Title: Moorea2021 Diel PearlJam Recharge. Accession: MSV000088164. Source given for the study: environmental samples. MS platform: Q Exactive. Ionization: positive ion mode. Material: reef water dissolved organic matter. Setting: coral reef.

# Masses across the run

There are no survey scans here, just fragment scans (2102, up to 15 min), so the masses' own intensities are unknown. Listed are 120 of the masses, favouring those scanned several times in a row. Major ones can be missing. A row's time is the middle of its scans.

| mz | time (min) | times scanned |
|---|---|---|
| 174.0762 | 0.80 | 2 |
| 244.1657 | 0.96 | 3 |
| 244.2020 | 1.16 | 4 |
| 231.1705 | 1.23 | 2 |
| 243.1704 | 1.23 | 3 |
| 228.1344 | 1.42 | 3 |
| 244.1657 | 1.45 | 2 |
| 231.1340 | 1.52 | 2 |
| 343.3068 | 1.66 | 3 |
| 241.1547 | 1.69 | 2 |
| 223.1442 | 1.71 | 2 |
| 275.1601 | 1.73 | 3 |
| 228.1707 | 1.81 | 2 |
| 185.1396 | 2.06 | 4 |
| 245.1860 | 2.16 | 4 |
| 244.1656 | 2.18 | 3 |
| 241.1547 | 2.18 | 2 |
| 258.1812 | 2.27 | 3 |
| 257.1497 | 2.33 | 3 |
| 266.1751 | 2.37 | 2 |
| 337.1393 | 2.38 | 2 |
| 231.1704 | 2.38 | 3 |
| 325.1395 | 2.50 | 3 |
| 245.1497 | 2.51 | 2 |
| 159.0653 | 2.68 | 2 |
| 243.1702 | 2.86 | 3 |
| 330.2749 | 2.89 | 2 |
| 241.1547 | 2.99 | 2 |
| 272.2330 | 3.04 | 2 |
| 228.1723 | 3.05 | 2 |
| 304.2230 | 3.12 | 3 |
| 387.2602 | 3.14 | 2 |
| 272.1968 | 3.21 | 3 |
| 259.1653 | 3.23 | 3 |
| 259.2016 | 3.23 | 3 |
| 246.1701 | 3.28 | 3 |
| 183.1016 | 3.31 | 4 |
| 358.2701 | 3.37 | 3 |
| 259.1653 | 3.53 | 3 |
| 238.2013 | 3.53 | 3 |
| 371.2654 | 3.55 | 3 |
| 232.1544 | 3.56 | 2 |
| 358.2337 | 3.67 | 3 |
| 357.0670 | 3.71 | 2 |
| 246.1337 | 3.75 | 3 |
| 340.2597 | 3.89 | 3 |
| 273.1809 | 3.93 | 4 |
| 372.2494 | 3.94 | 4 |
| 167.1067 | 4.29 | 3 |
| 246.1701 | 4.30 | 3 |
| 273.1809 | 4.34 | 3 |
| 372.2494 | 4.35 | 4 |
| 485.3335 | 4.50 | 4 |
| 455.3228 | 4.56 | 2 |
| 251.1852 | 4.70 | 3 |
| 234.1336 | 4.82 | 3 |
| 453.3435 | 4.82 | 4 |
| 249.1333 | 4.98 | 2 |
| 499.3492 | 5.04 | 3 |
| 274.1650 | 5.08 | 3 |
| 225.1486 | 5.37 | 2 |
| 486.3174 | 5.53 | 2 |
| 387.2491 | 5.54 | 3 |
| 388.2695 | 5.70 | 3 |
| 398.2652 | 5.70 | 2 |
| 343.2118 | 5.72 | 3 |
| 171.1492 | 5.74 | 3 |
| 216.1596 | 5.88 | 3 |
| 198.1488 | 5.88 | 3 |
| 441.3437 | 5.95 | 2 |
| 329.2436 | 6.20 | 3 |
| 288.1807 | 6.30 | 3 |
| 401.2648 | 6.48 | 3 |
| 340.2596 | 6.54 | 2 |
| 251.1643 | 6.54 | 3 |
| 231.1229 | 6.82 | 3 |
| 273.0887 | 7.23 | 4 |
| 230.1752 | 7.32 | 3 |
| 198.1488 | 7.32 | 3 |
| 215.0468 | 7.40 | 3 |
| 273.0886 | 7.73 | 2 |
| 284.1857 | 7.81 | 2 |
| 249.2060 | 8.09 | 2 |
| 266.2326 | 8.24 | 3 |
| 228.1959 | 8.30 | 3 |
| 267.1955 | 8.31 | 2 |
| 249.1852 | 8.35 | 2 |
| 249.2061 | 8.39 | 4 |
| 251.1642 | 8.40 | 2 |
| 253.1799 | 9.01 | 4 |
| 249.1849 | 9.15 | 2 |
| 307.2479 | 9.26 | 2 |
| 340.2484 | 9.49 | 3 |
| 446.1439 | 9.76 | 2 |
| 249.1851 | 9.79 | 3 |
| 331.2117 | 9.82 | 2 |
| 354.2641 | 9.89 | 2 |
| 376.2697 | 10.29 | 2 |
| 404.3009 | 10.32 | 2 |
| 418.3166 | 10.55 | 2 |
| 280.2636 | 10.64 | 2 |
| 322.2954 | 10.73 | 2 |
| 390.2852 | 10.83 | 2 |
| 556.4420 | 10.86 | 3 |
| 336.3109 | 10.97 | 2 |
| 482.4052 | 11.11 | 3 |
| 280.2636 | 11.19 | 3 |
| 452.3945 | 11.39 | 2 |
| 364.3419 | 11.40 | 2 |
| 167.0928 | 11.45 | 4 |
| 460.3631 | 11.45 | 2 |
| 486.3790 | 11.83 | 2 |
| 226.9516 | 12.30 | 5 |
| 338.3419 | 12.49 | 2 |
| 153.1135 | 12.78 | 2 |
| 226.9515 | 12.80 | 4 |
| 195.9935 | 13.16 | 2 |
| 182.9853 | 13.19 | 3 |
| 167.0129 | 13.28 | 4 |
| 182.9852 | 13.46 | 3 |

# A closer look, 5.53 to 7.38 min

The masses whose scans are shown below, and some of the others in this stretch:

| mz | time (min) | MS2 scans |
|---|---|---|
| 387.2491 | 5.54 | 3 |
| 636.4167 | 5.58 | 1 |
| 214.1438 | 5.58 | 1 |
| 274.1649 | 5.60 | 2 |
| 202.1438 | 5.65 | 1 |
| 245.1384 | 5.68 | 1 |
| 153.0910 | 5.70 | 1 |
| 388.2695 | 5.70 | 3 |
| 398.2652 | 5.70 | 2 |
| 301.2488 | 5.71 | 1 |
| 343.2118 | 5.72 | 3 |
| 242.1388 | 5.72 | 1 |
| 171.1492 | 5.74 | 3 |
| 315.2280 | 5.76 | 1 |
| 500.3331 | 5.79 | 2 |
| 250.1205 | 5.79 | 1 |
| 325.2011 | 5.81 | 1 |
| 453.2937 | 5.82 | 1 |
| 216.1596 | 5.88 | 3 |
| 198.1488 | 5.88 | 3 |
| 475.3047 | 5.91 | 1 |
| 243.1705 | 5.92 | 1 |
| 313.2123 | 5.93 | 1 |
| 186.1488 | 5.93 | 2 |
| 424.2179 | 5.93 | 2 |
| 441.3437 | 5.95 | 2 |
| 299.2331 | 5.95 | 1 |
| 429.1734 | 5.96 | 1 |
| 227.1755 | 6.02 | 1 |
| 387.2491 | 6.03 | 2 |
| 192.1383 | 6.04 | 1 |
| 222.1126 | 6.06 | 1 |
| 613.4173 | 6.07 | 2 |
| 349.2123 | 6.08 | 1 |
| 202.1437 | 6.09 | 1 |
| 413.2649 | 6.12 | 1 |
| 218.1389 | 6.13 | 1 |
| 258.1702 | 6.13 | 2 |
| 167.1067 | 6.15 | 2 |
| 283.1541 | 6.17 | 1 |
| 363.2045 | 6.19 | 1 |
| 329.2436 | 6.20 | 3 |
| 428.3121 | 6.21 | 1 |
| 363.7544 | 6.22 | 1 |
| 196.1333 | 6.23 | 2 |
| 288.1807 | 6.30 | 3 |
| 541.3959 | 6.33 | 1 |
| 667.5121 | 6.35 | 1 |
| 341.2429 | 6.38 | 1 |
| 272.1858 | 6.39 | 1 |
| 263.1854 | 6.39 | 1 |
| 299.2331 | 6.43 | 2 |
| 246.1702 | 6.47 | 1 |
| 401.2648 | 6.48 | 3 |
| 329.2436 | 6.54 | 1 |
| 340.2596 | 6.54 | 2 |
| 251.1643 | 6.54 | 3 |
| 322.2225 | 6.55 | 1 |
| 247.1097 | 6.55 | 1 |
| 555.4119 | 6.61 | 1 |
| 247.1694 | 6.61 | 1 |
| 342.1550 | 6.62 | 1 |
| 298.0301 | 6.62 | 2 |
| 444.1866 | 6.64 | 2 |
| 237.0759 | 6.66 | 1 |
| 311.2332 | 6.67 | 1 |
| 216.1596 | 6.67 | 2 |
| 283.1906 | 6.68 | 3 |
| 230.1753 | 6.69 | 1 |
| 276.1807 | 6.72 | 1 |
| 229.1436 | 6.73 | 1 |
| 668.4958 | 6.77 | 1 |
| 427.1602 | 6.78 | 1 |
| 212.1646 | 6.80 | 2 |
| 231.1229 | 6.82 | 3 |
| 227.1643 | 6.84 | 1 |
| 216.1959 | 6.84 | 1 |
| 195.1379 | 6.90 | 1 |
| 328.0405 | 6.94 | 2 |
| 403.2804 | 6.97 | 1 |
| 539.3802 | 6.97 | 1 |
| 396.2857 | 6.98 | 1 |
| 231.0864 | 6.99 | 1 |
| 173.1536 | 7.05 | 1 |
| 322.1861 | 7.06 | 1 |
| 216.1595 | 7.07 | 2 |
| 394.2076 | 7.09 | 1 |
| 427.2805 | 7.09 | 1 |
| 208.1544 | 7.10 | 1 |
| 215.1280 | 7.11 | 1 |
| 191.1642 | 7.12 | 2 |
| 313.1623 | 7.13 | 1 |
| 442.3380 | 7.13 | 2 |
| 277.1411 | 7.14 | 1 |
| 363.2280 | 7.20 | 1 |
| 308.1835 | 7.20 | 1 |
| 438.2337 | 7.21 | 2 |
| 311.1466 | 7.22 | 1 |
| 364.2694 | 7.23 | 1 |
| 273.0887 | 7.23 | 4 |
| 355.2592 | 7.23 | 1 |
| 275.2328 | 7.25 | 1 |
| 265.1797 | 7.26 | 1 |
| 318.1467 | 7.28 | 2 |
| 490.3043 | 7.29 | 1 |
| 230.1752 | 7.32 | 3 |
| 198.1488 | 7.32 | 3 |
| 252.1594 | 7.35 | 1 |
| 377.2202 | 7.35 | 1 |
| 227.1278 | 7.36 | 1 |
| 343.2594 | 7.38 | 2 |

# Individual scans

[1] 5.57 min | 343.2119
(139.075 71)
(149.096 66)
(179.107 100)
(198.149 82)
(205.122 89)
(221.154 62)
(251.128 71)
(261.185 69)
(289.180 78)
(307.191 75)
C18H31O6+; most likely C18H30O6 as [M+H]+. No structure assigned. Estimated probability 0.91.
Fragment ions: 307.191 C18H27O4+ (loss of 2 H2O); 289.180 C18H25O3+ (loss of 3 H2O); 261.185 C17H25O2+; 221.154 C14H21O2+ (loss of C4H10O4); 179.107 C11H15O2+ (loss of C7H16O4); 149.096 C10H13O+ (loss of C8H18O5); 139.075 C8H11O2+

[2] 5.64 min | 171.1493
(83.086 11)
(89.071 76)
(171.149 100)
C9H19N2O+; most likely C9H18N2O as [M+H]+. No structure assigned. Estimated probability 0.94.
Fragment ions: 171.149 C9H19N2O+ (precursor); 89.071 C3H9N2O+ (loss of C6H10); 83.086 C6H11+ (loss of C3H8N2O)
Chance of each structure for C9H18N2O [M+H]+: 2-amino-N-cyclohexylpropanamide, CC(N)C(=O)NC1CCCCC1: 0.08; 2-(methylamino)-N-(1-methylcyclopentyl)acetamide, CNCC(=O)NC1(C)CCCC1: 0.04; 1-Cyclohexyl-3-ethylurea, CCNC(=O)NC1CCCCC1: 0.04; other: 0.84

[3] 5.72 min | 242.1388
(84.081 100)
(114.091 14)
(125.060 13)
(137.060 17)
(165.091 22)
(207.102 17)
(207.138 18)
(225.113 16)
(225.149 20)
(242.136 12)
The ion is C12H20NO4+. Estimated probability 0.99.
Fragment ions: 242.136 C12H20NO4+ (precursor); 225.113 C12H17O4+ (loss of NH3); 207.102 C12H15O3+ (loss of H2O + NH3); 165.091 C10H13O2+ (loss of C2H7NO2); 137.060 C8H9O2+ (loss of C4H11NO2); 125.060 C7H9O2+ (loss of C5H11NO2); 114.091 C6H12NO+ (loss of C6H8O3); 84.081 C5H10N+ (loss of C7H10O4)

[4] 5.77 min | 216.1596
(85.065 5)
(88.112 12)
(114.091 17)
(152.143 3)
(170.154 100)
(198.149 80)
The ion is C11H22NO3+. Estimated probability 1.00. Likely class: Fatty Acyls.
Fragment ions: 198.149 C11H20NO2+ (loss of H2O); 170.154 C10H20NO+ (loss of CH2O2); 114.091 C6H12NO+ (loss of C5H10O2); 88.112 C5H14N+ (loss of C6H8O3); 85.065 C5H9O+ (loss of C6H13NO2)

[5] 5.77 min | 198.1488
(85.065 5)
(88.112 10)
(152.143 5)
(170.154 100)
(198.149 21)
The ion is C11H20NO2+. Estimated probability 1.00.
Fragment ions: 198.149 C11H20NO2+ (precursor); 170.154 C10H20NO+ (loss of CO); 152.143 C10H18N+ (loss of CH2O2); 88.112 C5H14N+ (loss of C6H6O2); 85.065 C5H9O+ (loss of C6H11NO)

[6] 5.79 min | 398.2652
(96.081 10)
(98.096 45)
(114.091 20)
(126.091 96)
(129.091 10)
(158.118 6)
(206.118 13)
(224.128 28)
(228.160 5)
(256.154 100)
Best ion formula, uncertain: C20H36N3O5+. Estimated probability 0.84.
Fragment ions: 256.154 C13H22NO4+ (loss of C7H14N2O); 228.160 C12H22NO3+ (loss of C8H14N2O2); 224.128 C12H18NO3+ (loss of C8H18N2O2); 206.118 C12H16NO2+ (loss of C8H20N2O3); 158.118 C8H16NO2+; 129.091 C7H13O2+; 126.091 C7H12NO+; 114.091 C6H12NO+; 98.096 C6H12N+; 96.081 C6H10N+

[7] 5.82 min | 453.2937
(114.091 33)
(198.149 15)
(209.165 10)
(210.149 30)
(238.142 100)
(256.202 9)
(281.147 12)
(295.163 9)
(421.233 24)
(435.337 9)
C22H42N2NaO6+; most likely C11H21NO3 as [2M+Na]+. No structure assigned. Estimated probability 0.91. Likely class: Fatty Acyls. This ion alone may not settle the call.
Fragment ions: 295.163 C13H24N2NaO4+ (loss of C9H18O2); 281.147 C12H22N2NaO4+ (loss of C10H20O2); 238.142 C11H21NNaO3+; 210.149 C12H20NO2+; 209.165 C12H21N2O+; 198.149 C11H20NO2+; 114.091 C6H12NO+

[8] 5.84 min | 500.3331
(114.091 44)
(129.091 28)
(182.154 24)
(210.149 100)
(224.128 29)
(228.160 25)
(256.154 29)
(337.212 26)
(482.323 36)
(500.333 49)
C25H46N3O7+; most likely C25H45N3O7 as [M+H]+. No structure assigned. Estimated probability 0.98.
Fragment ions: 500.333 C25H46N3O7+ (precursor); 482.323 C25H44N3O6+ (loss of H2O); 337.212 C18H29N2O4+ (loss of C7H17NO3); 256.154 C13H22NO4+; 228.160 C12H22NO3+; 224.128 C12H18NO3+; 210.149 C12H20NO2+; 182.154 C11H20NO+; 129.091 C7H13O2+; 114.091 C6H12NO+

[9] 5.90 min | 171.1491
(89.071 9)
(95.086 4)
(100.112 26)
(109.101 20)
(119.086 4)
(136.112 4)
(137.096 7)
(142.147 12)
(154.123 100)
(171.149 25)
C9H19N2O+; most likely C9H18N2O as [M+H]+. No structure assigned. Estimated probability 0.72.
Fragment ions: 171.149 C9H19N2O+ (precursor); 154.123 C9H16NO+ (loss of NH3); 109.101 C8H13+ (loss of CH6N2O); 100.112 C6H14N+ (loss of C3H5NO); 89.071 C3H9N2O+ (loss of C6H10)
Chance of each structure for C9H18N2O [M+H]+: 2-[1-(aminomethyl)cyclohexyl]acetamide, NCC1(CC(N)=O)CCCCC1: 0.18; 7-(3-aminopropyl)azepan-2-one, NCCCC1CCCCC(=O)N1: 0.03; other: 0.79

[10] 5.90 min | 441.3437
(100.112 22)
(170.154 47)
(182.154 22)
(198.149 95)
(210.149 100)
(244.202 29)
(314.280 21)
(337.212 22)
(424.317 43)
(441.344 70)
The ion is C23H45N4O4+. Estimated probability 0.99.
Fragment ions: 441.344 C23H45N4O4+ (precursor); 424.317 C23H42N3O4+ (loss of NH3); 314.280 C17H36N3O2+ (loss of C6H9NO2); 244.202 C12H26N3O2+ (loss of C11H19NO2); 210.149 C12H20NO2+; 198.149 C11H20NO2+; 182.154 C11H20NO+; 170.154 C10H20NO+; 100.112 C6H14N+

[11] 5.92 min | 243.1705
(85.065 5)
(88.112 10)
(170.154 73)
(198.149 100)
C12H23N2O3+; most likely C12H22N2O3 as [M+H]+. No structure assigned. Estimated probability 0.74.
Fragment ions: 198.149 C11H20NO2+ (loss of CH3NO); 170.154 C10H20NO+ (loss of C2H3NO2); 88.112 C5H14N+ (loss of C7H9NO3); 85.065 C5H9O+ (loss of C7H14N2O2)

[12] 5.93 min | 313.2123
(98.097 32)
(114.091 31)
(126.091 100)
The ion is C16H29N2O4+. Estimated probability 0.99.
Fragment ions: 126.091 C7H12NO+ (loss of C9H17NO3); 114.091 C6H12NO+ (loss of C10H17NO3); 98.097 C6H12N+

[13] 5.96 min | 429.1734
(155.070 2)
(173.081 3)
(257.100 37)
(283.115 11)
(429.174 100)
Tentatively O=C(O)CCCCC(=O)OCCOCCOCCOC(=O)CCCCC(=O)O or a related isomer (C18H30O10, [M+Na]+). Estimated probability 0.51. Likely class: Carboxylic acids and derivatives.
Fragment ions: 429.174 C18H30NaO10+ (precursor); 283.115 C12H20NaO6+ (loss of C6H10O4); 257.100 C10H18NaO6+ (loss of C8H12O4); 173.081 C8H13O4+; 155.070 C8H11O3+
Chance of each structure for C18H30O10 [M+Na]+: O=C(O)CCCCC(=O)OCCOCCOCCOC(=O)CCCCC(=O)O: 0.38; other: 0.62

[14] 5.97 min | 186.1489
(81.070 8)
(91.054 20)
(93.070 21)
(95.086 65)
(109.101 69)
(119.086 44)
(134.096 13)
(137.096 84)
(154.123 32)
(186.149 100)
The ion is C10H20NO2+. Estimated probability 1.00.
Fragment ions: 186.149 C10H20NO2+ (precursor); 154.123 C9H16NO+ (loss of CH4O); 137.096 C9H13O+; 134.096 C9H12N+; 119.086 C9H11+; 109.101 C8H13+ (loss of C2H7NO2); 95.086 C7H11+ (loss of C3H9NO2); 93.070 C7H9+; 91.054 C7H7+; 81.070 C6H9+ (loss of C4H11NO2)

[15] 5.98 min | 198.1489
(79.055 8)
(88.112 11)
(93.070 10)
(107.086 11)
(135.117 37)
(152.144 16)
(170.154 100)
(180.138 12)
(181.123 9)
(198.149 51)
Elutes with scan 7, and the two masses fit one molecule, C11H21NO3, as [2M+Na]+ there and [M+H-H2O]+ here. So this ion is probably C11H20NO2+.
Fragment ions: 198.149 C11H20NO2+ (precursor); 181.123 C11H17O2+ (loss of NH3); 180.138 C11H18NO+ (loss of H2O); 170.154 C10H20NO+ (loss of CO); 152.144 C10H18N+ (loss of CH2O2); 135.117 C10H15+ (loss of CH5NO2); 107.086 C8H11+ (loss of C3H9NO2); 93.070 C7H9+ (loss of C4H11NO2); 88.112 C5H14N+ (loss of C6H6O2); 79.055 C6H7+ (loss of C5H13NO2)

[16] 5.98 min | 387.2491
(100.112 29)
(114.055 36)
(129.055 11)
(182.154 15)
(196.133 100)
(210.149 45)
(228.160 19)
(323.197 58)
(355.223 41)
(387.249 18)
C19H35N2O6+; most likely C19H34N2O6 as [M+H]+. No structure assigned. Estimated probability 1.00.
Fragment ions: 387.249 C19H35N2O6+ (precursor); 355.223 C18H31N2O5+ (loss of CH4O); 323.197 C17H27N2O4+; 228.160 C12H22NO3+ (loss of C7H13NO3); 210.149 C12H20NO2+ (loss of C7H15NO4); 196.133 C11H18NO2+ (loss of C8H17NO4); 182.154 C11H20NO+; 129.055 C6H9O3+; 114.055 C5H8NO2+; 100.112 C6H14N+

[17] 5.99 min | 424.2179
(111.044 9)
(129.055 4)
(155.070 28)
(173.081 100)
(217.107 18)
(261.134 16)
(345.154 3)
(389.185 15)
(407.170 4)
Comes out with scan 13, and the two masses fit one molecule, C18H30O10, as [M+Na]+ there and [M+NH4]+ here. So this ion is probably C18H34NO10+.
Fragment ions: 261.134 C12H21O6+ (loss of C6H13NO4); 217.107 C10H17O5+; 173.081 C8H13O4+; 155.070 C8H11O3+; 111.044 C6H7O2+
Chance of each structure for C18H30O10 [M+NH4]+: O=C(O)CCCCC(=O)OCCOCCOCCOC(=O)CCCCC(=O)O: 0.30; O=C(CCCCC(=O)OCCOC(=O)CCCCC(=O)OCCO)OCCO: 0.05; O=C(O)CCCCC(=O)OCCOCCOC(=O)CCCCC(=O)OCCO (in silico): 0.03; other: 0.62

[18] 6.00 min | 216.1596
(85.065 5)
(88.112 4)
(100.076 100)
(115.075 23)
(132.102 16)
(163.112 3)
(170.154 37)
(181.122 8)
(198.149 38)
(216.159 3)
Elutes with scan 7, and the two masses fit one molecule, C11H21NO3, as [2M+Na]+ there and [M+H]+ here. The ion is then C11H22NO3+.
Fragment ions: 216.159 C11H22NO3+ (precursor); 198.149 C11H20NO2+ (loss of H2O); 181.122 C11H17O2+ (loss of H2O + NH3); 170.154 C10H20NO+ (loss of CH2O2); 132.102 C6H14NO2+ (loss of C5H8O); 115.075 C6H11O2+ (loss of C5H11NO); 100.076 C5H10NO+ (loss of C6H12O2); 88.112 C5H14N+ (loss of C6H8O3); 85.065 C5H9O+ (loss of C6H13NO2)

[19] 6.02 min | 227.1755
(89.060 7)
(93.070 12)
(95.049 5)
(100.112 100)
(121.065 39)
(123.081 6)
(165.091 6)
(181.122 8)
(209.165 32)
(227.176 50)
The ion is C12H23N2O2+. Estimated probability 0.98.
Fragment ions: 227.176 C12H23N2O2+ (precursor); 209.165 C12H21N2O+ (loss of H2O); 181.122 C11H17O2+ (loss of CH6N2); 123.081 C8H11O+ (loss of C4H12N2O); 121.065 C8H9O+; 100.112 C6H14N+ (loss of C6H9NO2); 95.049 C6H7O+ (loss of C6H16N2O); 93.070 C7H9+ (loss of C5H14N2O2)

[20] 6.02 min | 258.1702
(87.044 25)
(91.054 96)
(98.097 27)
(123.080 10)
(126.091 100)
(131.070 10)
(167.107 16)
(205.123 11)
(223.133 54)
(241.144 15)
Best ion formula, uncertain: C13H24NO4+. This ion alone may not settle the call. Estimated probability 0.69.
Fragment ions: 241.144 C13H21O4+ (loss of NH3); 223.133 C13H19O3+ (loss of H2O + NH3); 205.123 C13H17O2+ (loss of 2 H2O + NH3); 167.107 C10H15O2+ (loss of C3H9NO2); 131.070 C6H11O3+ (loss of C7H13NO); 123.080 C8H11O+ (loss of C5H13NO3); 91.054 C7H7+; 87.044 C4H7O2+ (loss of C9H17NO2)

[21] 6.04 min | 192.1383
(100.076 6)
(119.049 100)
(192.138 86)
The ion is C12H18NO+. Estimated probability 1.00. Likely class: Benzene and substituted derivatives.
Fragment ions: 192.138 C12H18NO+ (precursor); 119.049 C8H7O+ (loss of C4H11N); 100.076 C5H10NO+ (loss of C7H8)

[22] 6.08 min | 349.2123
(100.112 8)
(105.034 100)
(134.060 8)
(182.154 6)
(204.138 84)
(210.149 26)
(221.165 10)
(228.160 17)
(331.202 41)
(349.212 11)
C19H29N2O4+; most likely C19H28N2O4 as [M+H]+. No structure assigned. Estimated probability 1.00. Likely class: Benzene and substituted derivatives.
Fragment ions: 349.212 C19H29N2O4+ (precursor); 331.202 C19H27N2O3+ (loss of H2O); 228.160 C12H22NO3+ (loss of C7H7NO); 221.165 C13H21N2O+ (loss of C6H8O3); 210.149 C12H20NO2+ (loss of C7H9NO2); 204.138 C13H18NO+ (loss of C6H11NO3); 182.154 C11H20NO+ (loss of C8H9NO3); 134.060 C8H8NO+; 105.034 C7H5O+; 100.112 C6H14N+
Chance of each structure for C19H28N2O4 [M+H]+: O=C(O)CCCCC(=O)NCCCCCCNC(=O)c1ccccc1 (in silico): 0.15; other: 0.85

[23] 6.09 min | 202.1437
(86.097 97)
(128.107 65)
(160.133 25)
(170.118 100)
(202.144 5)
The ion is C10H20NO3+. Estimated probability 1.00. Likely class: Carboxylic acids and derivatives.
Fragment ions: 202.144 C10H20NO3+ (precursor); 170.118 C9H16NO2+ (loss of CH4O); 160.133 C8H18NO2+ (loss of C2H2O); 128.107 C7H14NO+ (loss of C3H6O2); 86.097 C5H12N+ (loss of C5H8O3)

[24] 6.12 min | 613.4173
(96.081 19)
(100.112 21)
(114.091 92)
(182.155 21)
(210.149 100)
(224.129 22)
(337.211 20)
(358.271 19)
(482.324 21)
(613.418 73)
C31H57N4O8+; most likely C31H56N4O8 as [M+H]+. No structure assigned. Estimated probability 0.97. Likely class: Fatty Acyls.
Fragment ions: 613.418 C31H57N4O8+ (precursor); 482.324 C25H44N3O6+ (loss of C6H13NO2); 358.271 C18H36N3O4+; 224.129 C12H18NO3+; 210.149 C12H20NO2+; 182.155 C11H20NO+; 114.091 C6H12NO+; 100.112 C6H14N+; 96.081 C6H10N+

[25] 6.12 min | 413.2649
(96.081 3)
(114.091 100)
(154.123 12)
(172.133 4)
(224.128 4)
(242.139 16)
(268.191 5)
Formula C21H36N2O6 ([M+H]+), rings plus double bonds: 5. No structure assigned.
Fragment ions: 268.191 C15H26NO3+ (loss of C6H11NO3); 242.139 C12H20NO4+ (loss of C9H17NO2); 224.128 C12H18NO3+ (loss of C9H19NO3); 172.133 C9H18NO2+; 154.123 C9H16NO+; 114.091 C6H12NO+

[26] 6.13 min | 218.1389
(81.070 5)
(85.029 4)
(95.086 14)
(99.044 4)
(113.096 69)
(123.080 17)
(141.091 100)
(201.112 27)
The ion is C10H20NO4+. Estimated probability 1.00.
Fragment ions: 201.112 C10H17O4+ (loss of NH3); 141.091 C8H13O2+ (loss of C2H7NO2); 123.080 C8H11O+; 113.096 C7H13O+ (loss of C3H7NO3); 95.086 C7H11+ (loss of C3H9NO4); 85.029 C4H5O2+ (loss of C6H15NO2); 81.070 C6H9+ (loss of C4H11NO4)

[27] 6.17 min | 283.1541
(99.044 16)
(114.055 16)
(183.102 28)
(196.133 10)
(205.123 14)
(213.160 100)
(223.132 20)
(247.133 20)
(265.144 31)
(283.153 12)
The ion is C15H23O5+. Estimated probability 0.98.
Fragment ions: 283.153 C15H23O5+ (precursor); 265.144 C15H21O4+ (loss of H2O); 247.133 C15H19O3+ (loss of 2 H2O); 223.132 C13H19O3+ (loss of C2H4O2); 205.123 C13H17O2+ (loss of C2H6O3); 183.102 C10H15O3+ (loss of C5H8O2); 99.044 C5H7O2+ (loss of C10H16O3)
Chance of each structure for C15H22O5 [M+H]+: artemisinin, CC1CCC2C(C)C(=O)OC3OC4(C)CCC1C32OO4: 0.32; Spirotenuipesine B, CC1(O)CCC2(C3OC4CC(CO)(O3)C2(C)C4)C2OC21: 0.04; other: 0.64

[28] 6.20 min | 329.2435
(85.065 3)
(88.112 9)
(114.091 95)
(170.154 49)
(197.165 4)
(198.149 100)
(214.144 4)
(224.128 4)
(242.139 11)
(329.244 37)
The ion is C17H33N2O4+. Estimated probability 1.00. Likely class: Fatty Acyls.
Fragment ions: 329.244 C17H33N2O4+ (precursor); 242.139 C12H20NO4+ (loss of C5H13N); 198.149 C11H20NO2+ (loss of C6H13NO2); 197.165 C11H21N2O+ (loss of C6H12O3); 170.154 C10H20NO+ (loss of C7H13NO3); 114.091 C6H12NO+; 88.112 C5H14N+

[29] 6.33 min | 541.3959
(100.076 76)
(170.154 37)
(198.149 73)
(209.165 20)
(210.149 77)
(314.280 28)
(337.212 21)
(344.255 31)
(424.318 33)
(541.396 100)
C28H53N4O6+; most likely C28H52N4O6 as [M+H]+. No structure assigned. Estimated probability 0.99.
Fragment ions: 541.396 C28H53N4O6+ (precursor); 424.318 C23H42N3O4+ (loss of C5H11NO2); 344.255 C17H34N3O4+ (loss of C11H19NO2); 337.212 C18H29N2O4+; 314.280 C17H36N3O2+; 210.149 C12H20NO2+; 209.165 C12H21N2O+; 198.149 C11H20NO2+; 170.154 C10H20NO+; 100.076 C5H10NO+

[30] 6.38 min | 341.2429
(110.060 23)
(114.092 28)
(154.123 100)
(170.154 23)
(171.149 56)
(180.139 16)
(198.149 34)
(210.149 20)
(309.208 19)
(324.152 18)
C18H33N2O4+; most likely C18H32N2O4 as [M+H]+. No structure assigned. A better scan would help confirm this. Estimated probability 0.75.
Fragment ions: 210.149 C12H20NO2+ (loss of C6H13NO2); 198.149 C11H20NO2+ (loss of C7H13NO2); 180.139 C11H18NO+ (loss of C7H15NO3); 171.149 C9H19N2O+ (loss of C9H14O3); 170.154 C10H20NO+ (loss of C8H13NO3); 154.123 C9H16NO+ (loss of C9H17NO3); 114.092 C6H12NO+; 110.060 C6H8NO+

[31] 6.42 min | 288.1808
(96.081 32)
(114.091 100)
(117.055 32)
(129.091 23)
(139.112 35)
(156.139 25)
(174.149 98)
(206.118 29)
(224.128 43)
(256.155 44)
The ion is C14H26NO5+. Estimated probability 1.00.
Fragment ions: 256.155 C13H22NO4+ (loss of CH4O); 224.128 C12H18NO3+; 206.118 C12H16NO2+; 174.149 C9H20NO2+ (loss of C5H6O3); 156.139 C9H18NO+ (loss of C5H8O4); 139.112 C9H15O+ (loss of C5H11NO4); 129.091 C7H13O2+ (loss of C7H13NO3); 117.055 C5H9O3+ (loss of C9H17NO2); 114.091 C6H12NO+ (loss of C8H14O4); 96.081 C6H10N+ (loss of C8H16O5)

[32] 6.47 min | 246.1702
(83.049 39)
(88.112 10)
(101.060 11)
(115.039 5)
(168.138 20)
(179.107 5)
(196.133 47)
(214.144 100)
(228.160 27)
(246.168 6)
The ion is C12H24NO4+. Estimated probability 1.00.
Fragment ions: 246.168 C12H24NO4+ (precursor); 228.160 C12H22NO3+ (loss of H2O); 214.144 C11H20NO3+ (loss of CH4O); 196.133 C11H18NO2+; 179.107 C11H15O2+; 168.138 C10H18NO+ (loss of C2H6O3); 115.039 C5H7O3+ (loss of C7H17NO); 101.060 C5H9O2+ (loss of C7H15NO2); 88.112 C5H14N+ (loss of C7H10O4); 83.049 C5H7O+ (loss of C7H17NO3)

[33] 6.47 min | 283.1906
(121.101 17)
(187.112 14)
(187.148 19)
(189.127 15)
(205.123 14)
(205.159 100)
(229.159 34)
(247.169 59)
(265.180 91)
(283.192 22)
The ion is C16H27O4+. Estimated probability 1.00.
Fragment ions: 283.192 C16H27O4+ (precursor); 265.180 C16H25O3+ (loss of H2O); 247.169 C16H23O2+ (loss of 2 H2O); 229.159 C16H21O+ (loss of 3 H2O); 205.159 C14H21O+ (loss of C2H6O3); 205.123 C13H17O2+; 189.127 C13H17O+; 187.148 C14H19+; 187.112 C13H15O+; 121.101 C9H13+ (loss of C7H14O4)

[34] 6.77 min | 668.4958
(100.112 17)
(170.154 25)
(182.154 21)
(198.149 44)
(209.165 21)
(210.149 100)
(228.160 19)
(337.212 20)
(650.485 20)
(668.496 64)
C35H66N5O7+; most likely C35H65N5O7 as [M+H]+. No structure assigned. Estimated probability 0.96. Likely class: Fatty Acyls.
Fragment ions: 668.496 C35H66N5O7+ (precursor); 650.485 C35H64N5O6+ (loss of H2O); 337.212 C18H29N2O4+; 228.160 C12H22NO3+; 210.149 C12H20NO2+; 209.165 C12H21N2O+; 198.149 C11H20NO2+; 182.154 C11H20NO+; 170.154 C10H20NO+; 100.112 C6H14N+

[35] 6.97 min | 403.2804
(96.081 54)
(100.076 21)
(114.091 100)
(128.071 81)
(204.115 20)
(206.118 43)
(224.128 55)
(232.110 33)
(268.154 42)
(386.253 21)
C20H39N2O6+; most likely C20H38N2O6 as [M+H]+. No structure assigned. Estimated probability 0.96.
Fragment ions: 386.253 C20H36NO6+ (loss of NH3); 206.118 C12H16NO2+; 204.115 C13H16O2+•; 128.071 C6H10NO2+; 114.091 C6H12NO+; 100.076 C5H10NO+; 96.081 C6H10N+

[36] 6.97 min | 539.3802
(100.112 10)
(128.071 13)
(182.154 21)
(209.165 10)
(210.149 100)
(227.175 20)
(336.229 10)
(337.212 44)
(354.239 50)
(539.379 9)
The ion is C28H51N4O6+. Estimated probability 0.92.
Fragment ions: 539.379 C28H51N4O6+ (precursor); 354.239 C18H32N3O4+ (loss of C10H19NO2); 337.212 C18H29N2O4+; 227.175 C12H23N2O2+; 210.149 C12H20NO2+; 209.165 C12H21N2O+; 182.154 C11H20NO+; 128.071 C6H10NO2+; 100.112 C6H14N+

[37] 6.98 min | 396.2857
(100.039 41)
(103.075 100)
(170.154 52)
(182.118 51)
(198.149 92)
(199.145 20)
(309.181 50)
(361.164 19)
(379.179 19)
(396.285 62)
Formula only (level 4): C21H37N3O4, [M+H]+.
Fragment ions: 396.285 C21H38N3O4+ (precursor); 309.181 C16H25N2O4+ (loss of C5H13N); 199.145 C10H19N2O2+ (loss of C11H19NO2); 198.149 C11H20NO2+ (loss of C10H18N2O2); 182.118 C10H16NO2+; 170.154 C10H20NO+; 103.075 C5H11O2+; 100.039 C4H6NO2+

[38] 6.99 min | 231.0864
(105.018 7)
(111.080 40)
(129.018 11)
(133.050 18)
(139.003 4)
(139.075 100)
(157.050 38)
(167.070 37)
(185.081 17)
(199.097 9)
The ion is C10H15O6+. Estimated probability 0.98.
Fragment ions: 185.081 C9H13O4+ (loss of CH2O2); 167.070 C9H11O3+ (loss of CH2O2 + H2O); 157.050 C7H9O4+ (loss of C3H6O2); 139.075 C8H11O2+ (loss of C2H4O4); 133.050 C5H9O4+ (loss of C5H6O2); 129.018 C5H5O4+ (loss of C5H10O2); 111.080 C7H11O+ (loss of C3H4O5); 105.018 C3H5O4+ (loss of C7H10O2)
Chance of each structure for C10H14O6 [M+H]+: diethyl 2,5-dioxohexanedioate, CCOC(=O)C(=O)CCC(=O)C(=O)OCC: 0.09; CCOC(=O)CC(=O)CC(=O)C(=O)OCC (in silico): 0.09; other: 0.82

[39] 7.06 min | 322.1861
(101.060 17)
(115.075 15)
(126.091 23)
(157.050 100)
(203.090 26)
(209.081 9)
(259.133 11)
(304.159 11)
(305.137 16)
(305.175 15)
The ion is C14H28NO7+. Estimated probability 0.91.
Fragment ions: 209.081 C11H13O4+; 157.050 C7H9O4+; 115.075 C6H11O2+; 101.060 C5H9O2+

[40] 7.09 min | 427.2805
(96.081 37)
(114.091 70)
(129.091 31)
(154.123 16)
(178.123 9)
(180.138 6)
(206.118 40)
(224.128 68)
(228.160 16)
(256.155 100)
C22H39N2O6+; most likely C22H38N2O6 as [M+H]+. No structure assigned. Estimated probability 0.96. Likely class: Carboxylic acids and derivatives.
Fragment ions: 256.155 C13H22NO4+ (loss of C9H17NO2); 228.160 C12H22NO3+ (loss of C10H17NO3); 224.128 C12H18NO3+; 206.118 C12H16NO2+; 180.138 C11H18NO+; 178.123 C11H16NO+; 154.123 C9H16NO+; 129.091 C7H13O2+; 114.091 C6H12NO+; 96.081 C6H10N+

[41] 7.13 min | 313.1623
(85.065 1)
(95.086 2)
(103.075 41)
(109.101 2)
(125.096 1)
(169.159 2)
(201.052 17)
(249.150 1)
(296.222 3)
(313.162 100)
C14H26NaO6+; most likely C14H26O6 as [M+Na]+. No structure assigned. This ion alone may not settle the call. Estimated probability 0.93.
Fragment ions: 313.162 C14H26NaO6+ (precursor); 169.159 C11H21O+ (loss of C3H5NaO5); 103.075 C5H11O2+; 95.086 C7H11+

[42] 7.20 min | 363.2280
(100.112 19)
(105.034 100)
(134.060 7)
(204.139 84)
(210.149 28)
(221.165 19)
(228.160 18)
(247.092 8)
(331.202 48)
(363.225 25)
C20H31N2O4+; most likely C20H30N2O4 as [M+H]+. No structure assigned. Estimated probability 1.00. Likely class: Benzene and substituted derivatives.
Fragment ions: 363.225 C20H31N2O4+ (precursor); 331.202 C19H27N2O3+ (loss of CH4O); 228.160 C12H22NO3+ (loss of C8H9NO); 221.165 C13H21N2O+ (loss of C7H10O3); 210.149 C12H20NO2+ (loss of C8H11NO2); 204.139 C13H18NO+ (loss of C7H13NO3); 134.060 C8H8NO+; 105.034 C7H5O+; 100.112 C6H14N+

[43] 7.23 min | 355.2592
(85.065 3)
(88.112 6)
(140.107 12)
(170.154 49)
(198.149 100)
C19H35N2O4+; most likely C19H34N2O4 as [M+H]+. No structure assigned. Estimated probability 0.86.
Fragment ions: 198.149 C11H20NO2+ (loss of C8H15NO2); 170.154 C10H20NO+ (loss of C9H15NO3); 140.107 C8H14NO+; 88.112 C5H14N+

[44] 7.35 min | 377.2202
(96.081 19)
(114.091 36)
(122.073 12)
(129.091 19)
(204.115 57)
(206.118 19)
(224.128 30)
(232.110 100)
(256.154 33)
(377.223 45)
Formula only (level 4): C17H33N2O5P, [M+H]+.
Fragment ions: 377.223 C17H34N2O5P+ (precursor); 232.110 C10H19NO3P+ (loss of C7H15NO2); 206.118 C12H16NO2+; 129.091 C7H13O2+; 114.091 C6H12NO+; 96.081 C6H10N+

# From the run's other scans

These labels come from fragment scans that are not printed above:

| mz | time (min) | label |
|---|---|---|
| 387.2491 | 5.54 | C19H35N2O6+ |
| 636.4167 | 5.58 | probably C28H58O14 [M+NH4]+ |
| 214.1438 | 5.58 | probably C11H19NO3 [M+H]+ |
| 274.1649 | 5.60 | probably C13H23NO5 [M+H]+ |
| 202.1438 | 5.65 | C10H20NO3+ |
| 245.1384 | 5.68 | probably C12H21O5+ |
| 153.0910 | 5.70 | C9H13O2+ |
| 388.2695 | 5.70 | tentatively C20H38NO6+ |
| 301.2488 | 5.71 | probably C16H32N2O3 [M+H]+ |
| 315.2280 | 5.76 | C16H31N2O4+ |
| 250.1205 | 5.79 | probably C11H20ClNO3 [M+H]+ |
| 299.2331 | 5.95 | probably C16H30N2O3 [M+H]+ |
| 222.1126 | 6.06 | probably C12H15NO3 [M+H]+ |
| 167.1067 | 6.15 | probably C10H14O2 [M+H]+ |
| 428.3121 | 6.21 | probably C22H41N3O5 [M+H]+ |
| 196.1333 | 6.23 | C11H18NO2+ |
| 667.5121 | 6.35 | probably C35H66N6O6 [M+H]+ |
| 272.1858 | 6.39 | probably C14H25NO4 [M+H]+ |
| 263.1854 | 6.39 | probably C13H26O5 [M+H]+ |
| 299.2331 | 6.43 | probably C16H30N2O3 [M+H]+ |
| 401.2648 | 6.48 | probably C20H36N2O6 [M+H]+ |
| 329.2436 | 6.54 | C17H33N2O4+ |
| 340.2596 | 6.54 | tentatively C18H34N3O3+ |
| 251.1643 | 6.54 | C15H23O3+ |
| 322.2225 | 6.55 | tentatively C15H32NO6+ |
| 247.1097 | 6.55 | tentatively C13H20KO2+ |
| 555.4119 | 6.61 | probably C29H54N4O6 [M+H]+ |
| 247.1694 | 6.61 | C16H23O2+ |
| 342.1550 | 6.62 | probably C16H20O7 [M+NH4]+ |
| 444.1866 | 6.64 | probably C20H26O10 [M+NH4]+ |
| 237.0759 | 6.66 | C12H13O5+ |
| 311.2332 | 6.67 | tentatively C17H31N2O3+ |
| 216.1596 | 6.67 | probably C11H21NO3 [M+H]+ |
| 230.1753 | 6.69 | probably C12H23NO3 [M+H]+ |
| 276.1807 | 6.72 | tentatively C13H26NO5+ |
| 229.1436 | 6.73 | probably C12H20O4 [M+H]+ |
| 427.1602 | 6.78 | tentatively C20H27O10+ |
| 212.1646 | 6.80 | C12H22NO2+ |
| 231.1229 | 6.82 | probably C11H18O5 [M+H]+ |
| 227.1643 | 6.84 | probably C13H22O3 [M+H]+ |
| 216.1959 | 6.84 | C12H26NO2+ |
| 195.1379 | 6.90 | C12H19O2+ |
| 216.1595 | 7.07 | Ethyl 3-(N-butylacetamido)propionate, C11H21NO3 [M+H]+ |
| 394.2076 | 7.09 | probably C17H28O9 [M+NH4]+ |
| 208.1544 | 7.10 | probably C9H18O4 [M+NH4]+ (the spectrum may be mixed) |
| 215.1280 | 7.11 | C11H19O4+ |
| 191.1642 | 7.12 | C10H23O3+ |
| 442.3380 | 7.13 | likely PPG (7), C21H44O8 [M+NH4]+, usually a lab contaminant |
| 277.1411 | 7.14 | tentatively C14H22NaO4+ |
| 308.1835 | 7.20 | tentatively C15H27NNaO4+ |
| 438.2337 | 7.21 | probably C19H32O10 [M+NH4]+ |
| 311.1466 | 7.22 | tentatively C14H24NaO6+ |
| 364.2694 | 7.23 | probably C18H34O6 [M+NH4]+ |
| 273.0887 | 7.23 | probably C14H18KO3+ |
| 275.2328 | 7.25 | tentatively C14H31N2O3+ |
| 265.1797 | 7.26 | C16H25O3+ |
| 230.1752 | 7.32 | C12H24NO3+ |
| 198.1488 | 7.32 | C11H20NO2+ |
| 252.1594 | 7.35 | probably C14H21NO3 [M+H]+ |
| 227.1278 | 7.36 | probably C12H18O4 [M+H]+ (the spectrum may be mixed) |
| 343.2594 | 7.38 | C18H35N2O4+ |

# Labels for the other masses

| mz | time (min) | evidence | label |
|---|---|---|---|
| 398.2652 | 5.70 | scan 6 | tentatively C20H36N3O5+ |
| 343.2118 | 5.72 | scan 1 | probably C18H30O6 [M+H]+ |
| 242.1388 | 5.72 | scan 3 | C12H20NO4+ |
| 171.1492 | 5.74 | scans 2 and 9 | probably C9H18N2O [M+H]+ |
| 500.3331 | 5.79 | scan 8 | probably C25H45N3O7 [M+H]+ |
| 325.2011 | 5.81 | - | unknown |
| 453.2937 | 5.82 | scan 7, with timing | probably [2M+Na]+ of the molecule that gives 216.1596 (C11H21NO3) |
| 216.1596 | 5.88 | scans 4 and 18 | probably C11H21NO3 [M+H]+ |
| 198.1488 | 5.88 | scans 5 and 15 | C11H20NO2+ |
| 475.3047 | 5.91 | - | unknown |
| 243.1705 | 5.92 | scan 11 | probably C12H22N2O3 [M+H]+ |
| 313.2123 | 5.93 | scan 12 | C16H29N2O4+ |
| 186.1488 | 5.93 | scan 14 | C10H20NO2+ |
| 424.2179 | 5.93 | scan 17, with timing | probably [M+NH4]+ of the molecule that gives 429.1734 (tentatively O=C(O)CCCCC(=O)OCCOCCOCCOC(=O)CCCCC(=O)O or an isomer), usually a lab contaminant |
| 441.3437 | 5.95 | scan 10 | C23H45N4O4+ |
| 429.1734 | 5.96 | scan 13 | tentatively O=C(O)CCCCC(=O)OCCOCCOCCOC(=O)CCCCC(=O)O or an isomer, C18H30O10 [M+Na]+, usually a lab contaminant |
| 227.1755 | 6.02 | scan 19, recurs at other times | C12H23N2O2+ (perhaps background, or a peak's tail) |
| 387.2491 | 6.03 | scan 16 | probably C19H34N2O6 [M+H]+ |
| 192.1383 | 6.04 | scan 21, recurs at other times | C12H18NO+ (perhaps background, or a peak's tail) |
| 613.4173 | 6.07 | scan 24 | probably C31H56N4O8 [M+H]+ |
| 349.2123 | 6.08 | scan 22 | probably C19H28N2O4 [M+H]+ |
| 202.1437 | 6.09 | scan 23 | C10H20NO3+ |
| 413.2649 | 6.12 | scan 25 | probably C21H36N2O6 [M+H]+ |
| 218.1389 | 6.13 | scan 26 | C10H20NO4+ |
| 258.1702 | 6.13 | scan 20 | tentatively C13H24NO4+ |
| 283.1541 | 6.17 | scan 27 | C15H23O5+ |
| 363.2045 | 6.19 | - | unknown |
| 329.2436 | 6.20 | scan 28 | C17H33N2O4+ |
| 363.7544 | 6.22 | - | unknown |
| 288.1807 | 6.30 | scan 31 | C14H26NO5+ |
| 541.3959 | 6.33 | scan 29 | probably C28H52N4O6 [M+H]+ |
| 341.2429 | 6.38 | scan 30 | probably C18H32N2O4 [M+H]+ |
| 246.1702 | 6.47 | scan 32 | C12H24NO4+ |
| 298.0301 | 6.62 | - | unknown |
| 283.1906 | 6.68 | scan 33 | C16H27O4+ |
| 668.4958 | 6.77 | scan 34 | probably C35H65N5O7 [M+H]+ |
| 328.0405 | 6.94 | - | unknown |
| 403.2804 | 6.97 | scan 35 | probably C20H38N2O6 [M+H]+ |
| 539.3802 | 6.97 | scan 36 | C28H51N4O6+ |
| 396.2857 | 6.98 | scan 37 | probably C21H37N3O4 [M+H]+ |
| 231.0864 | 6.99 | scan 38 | C10H15O6+ |
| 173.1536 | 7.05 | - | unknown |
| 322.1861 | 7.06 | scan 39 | C14H28NO7+ |
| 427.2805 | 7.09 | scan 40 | probably C22H38N2O6 [M+H]+ |
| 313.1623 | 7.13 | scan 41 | probably C14H26O6 [M+Na]+ |
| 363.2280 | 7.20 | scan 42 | probably C20H30N2O4 [M+H]+ |
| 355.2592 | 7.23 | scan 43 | probably C19H34N2O4 [M+H]+ |
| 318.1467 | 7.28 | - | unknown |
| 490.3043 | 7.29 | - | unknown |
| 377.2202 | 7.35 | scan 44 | probably C17H33N2O5P [M+H]+ |

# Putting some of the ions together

- At 5.88 min, 2 masses probably come from one molecule, C11H21NO3: 216.1596 [M+H]+ and 453.2937 [2M+Na]+.
- At 5.96 min, 2 masses probably come from one molecule, tentatively O=C(O)CCCCC(=O)OCCOCCOCCOC(=O)CCCCC(=O)O or an isomer (C18H30O10), usually a lab contaminant: 429.1734 [M+Na]+ and 424.2179 [M+NH4]+.